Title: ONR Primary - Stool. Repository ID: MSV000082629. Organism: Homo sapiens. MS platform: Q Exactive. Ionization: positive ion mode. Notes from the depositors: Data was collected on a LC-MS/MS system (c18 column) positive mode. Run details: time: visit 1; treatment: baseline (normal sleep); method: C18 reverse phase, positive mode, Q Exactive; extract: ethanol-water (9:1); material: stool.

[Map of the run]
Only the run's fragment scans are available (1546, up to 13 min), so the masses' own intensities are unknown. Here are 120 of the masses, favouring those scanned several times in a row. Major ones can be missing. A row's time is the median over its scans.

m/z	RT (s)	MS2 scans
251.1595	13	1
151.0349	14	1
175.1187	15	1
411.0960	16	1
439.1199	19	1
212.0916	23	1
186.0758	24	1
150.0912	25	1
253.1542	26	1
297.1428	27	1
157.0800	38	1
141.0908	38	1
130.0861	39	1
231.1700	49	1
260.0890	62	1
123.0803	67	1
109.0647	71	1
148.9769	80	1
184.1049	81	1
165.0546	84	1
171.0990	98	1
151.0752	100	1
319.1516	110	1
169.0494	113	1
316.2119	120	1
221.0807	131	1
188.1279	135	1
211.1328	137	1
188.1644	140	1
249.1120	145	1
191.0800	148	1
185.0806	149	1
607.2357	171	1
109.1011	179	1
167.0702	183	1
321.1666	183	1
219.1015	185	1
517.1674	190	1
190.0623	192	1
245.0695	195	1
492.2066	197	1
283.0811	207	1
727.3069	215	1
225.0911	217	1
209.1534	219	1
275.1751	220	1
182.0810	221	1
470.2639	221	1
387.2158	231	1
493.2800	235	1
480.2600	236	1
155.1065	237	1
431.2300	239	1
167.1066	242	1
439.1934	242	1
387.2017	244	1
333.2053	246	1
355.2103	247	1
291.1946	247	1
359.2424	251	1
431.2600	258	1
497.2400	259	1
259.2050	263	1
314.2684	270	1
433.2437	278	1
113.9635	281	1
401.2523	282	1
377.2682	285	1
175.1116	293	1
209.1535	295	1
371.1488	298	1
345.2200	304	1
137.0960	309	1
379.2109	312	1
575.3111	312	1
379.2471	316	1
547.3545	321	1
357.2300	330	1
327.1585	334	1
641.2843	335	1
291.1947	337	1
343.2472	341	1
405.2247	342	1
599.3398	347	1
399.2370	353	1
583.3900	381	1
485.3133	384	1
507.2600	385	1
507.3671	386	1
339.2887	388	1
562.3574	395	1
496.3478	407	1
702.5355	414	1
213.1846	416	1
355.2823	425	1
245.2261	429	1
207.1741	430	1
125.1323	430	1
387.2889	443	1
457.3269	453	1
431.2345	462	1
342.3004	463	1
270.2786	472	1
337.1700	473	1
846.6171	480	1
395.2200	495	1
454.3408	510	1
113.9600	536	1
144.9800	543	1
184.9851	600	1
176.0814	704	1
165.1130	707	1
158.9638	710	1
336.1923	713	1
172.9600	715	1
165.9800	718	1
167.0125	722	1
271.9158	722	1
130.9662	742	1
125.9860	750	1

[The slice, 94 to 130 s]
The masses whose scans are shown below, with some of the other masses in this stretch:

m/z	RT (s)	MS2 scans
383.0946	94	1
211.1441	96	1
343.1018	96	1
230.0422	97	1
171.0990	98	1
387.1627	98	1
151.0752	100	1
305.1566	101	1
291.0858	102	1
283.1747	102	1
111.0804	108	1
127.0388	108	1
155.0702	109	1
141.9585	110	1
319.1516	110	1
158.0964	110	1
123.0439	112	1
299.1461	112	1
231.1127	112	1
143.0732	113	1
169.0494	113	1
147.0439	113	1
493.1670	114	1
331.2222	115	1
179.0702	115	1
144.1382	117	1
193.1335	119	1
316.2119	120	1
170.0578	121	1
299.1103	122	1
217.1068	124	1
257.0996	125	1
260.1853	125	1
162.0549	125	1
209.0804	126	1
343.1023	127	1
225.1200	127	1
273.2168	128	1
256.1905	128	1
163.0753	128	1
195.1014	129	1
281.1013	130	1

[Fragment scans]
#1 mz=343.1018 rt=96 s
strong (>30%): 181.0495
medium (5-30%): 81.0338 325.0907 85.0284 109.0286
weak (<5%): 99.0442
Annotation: The ion is C15H19O9+. Estimated probability 1.00.
Fragment ions:
81.0338 = C5H5O+
85.0284 = C4H5O2+
99.0442 = C5H7O2+
109.0286 = C6H5O2+
181.0495 = C9H9O4+
325.0907 = C15H17O8+

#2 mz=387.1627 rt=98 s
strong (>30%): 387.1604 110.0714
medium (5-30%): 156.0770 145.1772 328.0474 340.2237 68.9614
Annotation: By mass alone: 156.0770 C6H10N3O2+, 110.0714 C5H8N3+. Possible markers: 110.0714 (histidine immonium). No confident formula. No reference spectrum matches.

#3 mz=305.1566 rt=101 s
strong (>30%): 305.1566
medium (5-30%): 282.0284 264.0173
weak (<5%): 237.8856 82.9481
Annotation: The ion is C12H26NaO7+. Another ion of the same compound would help confirm this.

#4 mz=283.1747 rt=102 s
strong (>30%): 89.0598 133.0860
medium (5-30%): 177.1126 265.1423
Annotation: [M+H]+ of C12H26O7, probably Hexaethylene glycol, OCCOCCOCCOCCOCCOCCO. Estimated probability 0.83.
Ranked candidates for C12H26O7 [M+H]+:
Hexaethylene glycol, OCCOCCOCCOCCOCCOCCO 0.83
other 0.17
Fragment ions:
89.0598 = C4H9O2+ (piece *CCOCCO)
133.0860 = C6H13O3+ (piece *CCOCCOCCO)
177.1126 = C8H17O4+ (piece *CCOCCOCCOCCO)

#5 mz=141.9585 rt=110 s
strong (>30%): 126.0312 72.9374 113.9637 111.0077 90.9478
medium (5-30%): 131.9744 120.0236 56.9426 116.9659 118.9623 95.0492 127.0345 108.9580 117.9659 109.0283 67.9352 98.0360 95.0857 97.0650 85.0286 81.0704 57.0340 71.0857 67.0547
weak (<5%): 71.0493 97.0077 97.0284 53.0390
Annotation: Reads as iron adduct ion (FeC3H4NO2+). Estimated probability 0.95.

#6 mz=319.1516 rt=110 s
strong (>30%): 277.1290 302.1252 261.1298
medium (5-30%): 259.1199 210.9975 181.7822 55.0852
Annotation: Tentative composition C14H19N6O3+. Estimated probability 0.77.
Fragment ions:
259.1199 = C13H15N4O2+
277.1290 = C13H17N4O3+
302.1252 = C14H16N5O3+

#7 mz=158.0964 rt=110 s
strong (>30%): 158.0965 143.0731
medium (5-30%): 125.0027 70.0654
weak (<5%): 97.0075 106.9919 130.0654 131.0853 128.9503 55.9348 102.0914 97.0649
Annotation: The ion is C11H12N+. Possibly formed in the source. Estimated probability 0.95.
Fragment ions:
70.0654 = C4H8N+
130.0654 = C9H8N+
131.0853 = C10H11+
143.0731 = C10H9N+•
158.0965 = C11H12N+ (precursor)

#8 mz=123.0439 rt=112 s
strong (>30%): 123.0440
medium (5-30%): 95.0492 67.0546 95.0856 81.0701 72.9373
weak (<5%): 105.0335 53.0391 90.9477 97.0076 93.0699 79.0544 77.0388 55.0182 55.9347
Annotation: The ion is C7H7O2+. Possibly formed in the source. Estimated probability 0.92.
Fragment ions:
53.0391 = C4H5+
55.0182 = C3H3O+
67.0546 = C5H7+
77.0388 = C6H5+
79.0544 = C6H7+
95.0492 = C6H7O+
105.0335 = C7H5O+
123.0440 = C7H7O2+ (precursor)

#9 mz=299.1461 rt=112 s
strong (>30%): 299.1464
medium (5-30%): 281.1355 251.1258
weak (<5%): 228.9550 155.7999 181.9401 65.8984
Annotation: Tentative composition C13H24NaO6+. Estimated probability 0.86.
Fragment ions:
251.1258 = C12H20NaO4+
281.1355 = C13H22NaO5+
299.1464 = C13H24NaO6+ (precursor)

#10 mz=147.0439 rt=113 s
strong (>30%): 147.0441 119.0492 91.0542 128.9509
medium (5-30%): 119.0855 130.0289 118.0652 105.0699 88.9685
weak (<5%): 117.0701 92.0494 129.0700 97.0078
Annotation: The ion is C9H7O2+. Possibly formed in the source. Estimated probability 0.97.
Fragment ions:
91.0542 = C7H7+
119.0492 = C8H7O+
147.0441 = C9H7O2+ (precursor)

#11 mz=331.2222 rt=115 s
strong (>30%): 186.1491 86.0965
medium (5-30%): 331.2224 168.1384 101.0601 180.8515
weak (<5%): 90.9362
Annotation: Ion C16H31N2O5+, likely [M+H]+ of C16H30N2O5; structure open. Estimated probability 0.97. Likely class: Carboxylic acids and derivatives.
Fragment ions:
86.0965 = C5H12N+
101.0601 = C5H9O2+
168.1384 = C10H18NO+
186.1491 = C10H20NO2+
331.2224 = C16H31N2O5+ (precursor)

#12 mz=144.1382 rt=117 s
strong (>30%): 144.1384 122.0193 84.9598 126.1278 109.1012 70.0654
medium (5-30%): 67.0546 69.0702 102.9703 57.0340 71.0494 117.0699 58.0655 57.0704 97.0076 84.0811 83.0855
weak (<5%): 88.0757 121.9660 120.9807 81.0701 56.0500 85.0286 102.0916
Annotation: Ion C8H18NO+, likely [M+H]+ of C8H17NO; structure open. Estimated probability 0.80.
Fragment ions:
56.0500 = C3H6N+
57.0340 = C3H5O+
57.0704 = C4H9+
58.0655 = C3H8N+
67.0546 = C5H7+
69.0702 = C5H9+
70.0654 = C4H8N+
71.0494 = C4H7O+
81.0701 = C6H9+
83.0855 = C6H11+
84.0811 = C5H10N+
88.0757 = C4H10NO+
102.0916 = C5H12NO+
109.1012 = C8H13+
126.1278 = C8H16N+
144.1384 = C8H18NO+ (precursor)

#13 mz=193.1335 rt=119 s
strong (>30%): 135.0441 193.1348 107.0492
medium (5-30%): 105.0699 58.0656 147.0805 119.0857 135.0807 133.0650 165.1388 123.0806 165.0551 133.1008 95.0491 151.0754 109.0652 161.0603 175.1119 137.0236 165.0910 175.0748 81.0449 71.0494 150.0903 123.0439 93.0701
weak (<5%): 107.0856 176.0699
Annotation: Tentative composition C11H17N2O+. Estimated probability 0.63.
Fragment ions:
58.0656 = C3H8N+
71.0494 = C4H7O+
81.0449 = C4H5N2+
93.0701 = C7H9+
95.0491 = C6H7O+
105.0699 = C8H9+
107.0492 = C7H7O+
107.0856 = C8H11+
109.0652 = C7H9O+
119.0857 = C9H11+
123.0806 = C8H11O+
133.0650 = C9H9O+
133.1008 = C10H13+
135.0807 = C9H11O+
147.0805 = C10H11O+
150.0903 = C9H12NO+
165.1388 = C10H17N2+
193.1348 = C11H17N2O+ (precursor)

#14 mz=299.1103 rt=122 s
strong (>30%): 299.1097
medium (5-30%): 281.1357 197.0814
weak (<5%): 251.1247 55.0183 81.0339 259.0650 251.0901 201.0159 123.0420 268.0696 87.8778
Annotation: Mass differences fit CH5N to 268.0696. By mass alone: 81.0339 C5H5O+, 55.0183 C3H3O+. No confident formula. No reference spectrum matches.

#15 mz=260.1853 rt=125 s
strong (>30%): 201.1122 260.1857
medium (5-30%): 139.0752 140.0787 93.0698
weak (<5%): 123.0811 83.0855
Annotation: Ion C13H26NO4+, likely [M]+ of C13H26NO4; structure open. Estimated probability 0.89.
Ranked candidates for C13H26NO4 [M]+:
2-(7-carboxyheptanoyloxy)ethyl-trimethylazanium, C[N+](C)(C)CCOC(=O)CCCCCCC(=O)O (in silico) 0.17
other 0.83
Fragment ions:
83.0855 = C6H11+
93.0698 = C7H9+
123.0811 = C8H11O+
139.0752 = C8H11O2+
201.1122 = C10H17O4+
260.1857 = C13H26NO4+ (precursor)

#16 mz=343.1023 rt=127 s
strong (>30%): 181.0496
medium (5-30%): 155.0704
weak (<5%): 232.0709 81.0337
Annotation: Tentatively COc1cc(C(=O)OCC2OC(O)C(O)C(O)C2O)cc(OC)c1O or a related isomer (C15H20O10, [M+H-H2O]+). Estimated probability 0.57. Likely class: Tannins.
Fragment ions:
81.0337 = C5H5O+
155.0704 = C8H11O3+
181.0496 = C9H9O4+

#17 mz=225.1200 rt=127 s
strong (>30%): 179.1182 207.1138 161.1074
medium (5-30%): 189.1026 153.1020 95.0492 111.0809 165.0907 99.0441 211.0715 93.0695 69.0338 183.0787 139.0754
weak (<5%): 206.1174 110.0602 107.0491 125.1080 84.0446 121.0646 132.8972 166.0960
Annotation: By mass alone: 153.1020 C8H13N2O+, 111.0809 C7H11O+, 99.0441 C5H7O2+, 69.0338 C4H5O+. No confident formula. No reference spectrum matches.

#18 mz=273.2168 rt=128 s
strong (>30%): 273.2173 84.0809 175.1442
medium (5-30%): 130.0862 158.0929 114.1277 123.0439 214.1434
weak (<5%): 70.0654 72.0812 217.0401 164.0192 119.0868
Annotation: Ion C14H29N2O3+, likely [M+H]+ of C14H28N2O3; structure open. Estimated probability 0.88. Likely class: Carboxylic acids and derivatives.
Ranked candidates for C14H28N2O3 [M+H]+:
CCCCCC(=O)NC(CCCCN(C)C)C(=O)O (in silico) 0.16
Lys-C8:0, CCCCCCCC(=O)NC(CCCCN)C(=O)O 0.05
other 0.79
Fragment ions:
70.0654 = C4H8N+
72.0812 = C4H10N+
84.0809 = C5H10N+
114.1277 = C7H16N+
123.0439 = C7H7O2+
130.0862 = C6H12NO2+
175.1442 = C8H19N2O2+
214.1434 = C11H20NO3+
273.2173 = C14H29N2O3+ (precursor)

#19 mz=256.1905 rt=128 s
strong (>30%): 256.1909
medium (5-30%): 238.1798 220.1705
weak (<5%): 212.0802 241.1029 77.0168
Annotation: The ion is C14H26NO3+. Estimated probability 0.97.
Ranked candidates for C14H25NO3 [M+H]+:
C=C(C)C1CCC(C)(O)C([N+]2([O-])CCOCC2)C1 0.12
CCCCCC12CCC(CC(O)C1C(=O)O)N2C 0.07
other 0.81
Fragment ions:
220.1705 = C14H22NO+
238.1798 = C14H24NO2+
256.1909 = C14H26NO3+ (precursor)

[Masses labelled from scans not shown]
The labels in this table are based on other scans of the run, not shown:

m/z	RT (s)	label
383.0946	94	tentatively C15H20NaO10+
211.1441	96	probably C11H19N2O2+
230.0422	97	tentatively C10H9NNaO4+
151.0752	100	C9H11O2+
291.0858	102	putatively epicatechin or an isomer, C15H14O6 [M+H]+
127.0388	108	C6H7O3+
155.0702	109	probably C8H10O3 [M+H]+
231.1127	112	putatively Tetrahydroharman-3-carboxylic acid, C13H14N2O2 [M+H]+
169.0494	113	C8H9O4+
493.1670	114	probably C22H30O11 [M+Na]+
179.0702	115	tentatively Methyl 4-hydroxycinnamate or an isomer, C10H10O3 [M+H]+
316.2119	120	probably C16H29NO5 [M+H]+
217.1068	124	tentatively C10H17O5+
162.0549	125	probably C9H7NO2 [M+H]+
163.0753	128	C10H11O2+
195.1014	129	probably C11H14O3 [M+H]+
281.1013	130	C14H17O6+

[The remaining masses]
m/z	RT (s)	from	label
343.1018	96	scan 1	C15H19O9+
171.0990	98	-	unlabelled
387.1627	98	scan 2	unlabelled
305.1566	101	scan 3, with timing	probably [M+Na]+ of the molecule that gives 283.1747 (likely Hexaethylene glycol), usually a lab contaminant
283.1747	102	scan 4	likely Hexaethylene glycol, C12H26O7 [M+H]+, usually a lab contaminant
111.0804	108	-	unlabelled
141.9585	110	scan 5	probably an iron adduct ion
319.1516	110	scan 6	tentatively C14H19N6O3+
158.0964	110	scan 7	C11H12N+
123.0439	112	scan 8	C7H7O2+
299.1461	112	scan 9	tentatively C13H24NaO6+
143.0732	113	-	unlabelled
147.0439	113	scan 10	C9H7O2+
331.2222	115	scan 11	probably C16H30N2O5 [M+H]+
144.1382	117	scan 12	probably C8H17NO [M+H]+
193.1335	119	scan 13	tentatively C11H17N2O+
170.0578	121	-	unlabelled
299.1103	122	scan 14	unlabelled
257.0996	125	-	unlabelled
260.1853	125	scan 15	probably C13H26NO4 [M]+
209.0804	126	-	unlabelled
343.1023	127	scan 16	tentatively COc1cc(C(=O)OCC2OC(O)C(O)C(O)C2O)cc(OC)c1O or an isomer, C15H20O10 [M+H-H2O]+
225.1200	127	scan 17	unlabelled
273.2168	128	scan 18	probably C14H28N2O3 [M+H]+
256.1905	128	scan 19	C14H26NO3+

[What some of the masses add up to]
- At 102 s, 2 masses probably come from one molecule, likely Hexaethylene glycol (C12H26O7), usually a lab contaminant: 283.1747 [M+H]+ and 305.1566 [M+Na]+.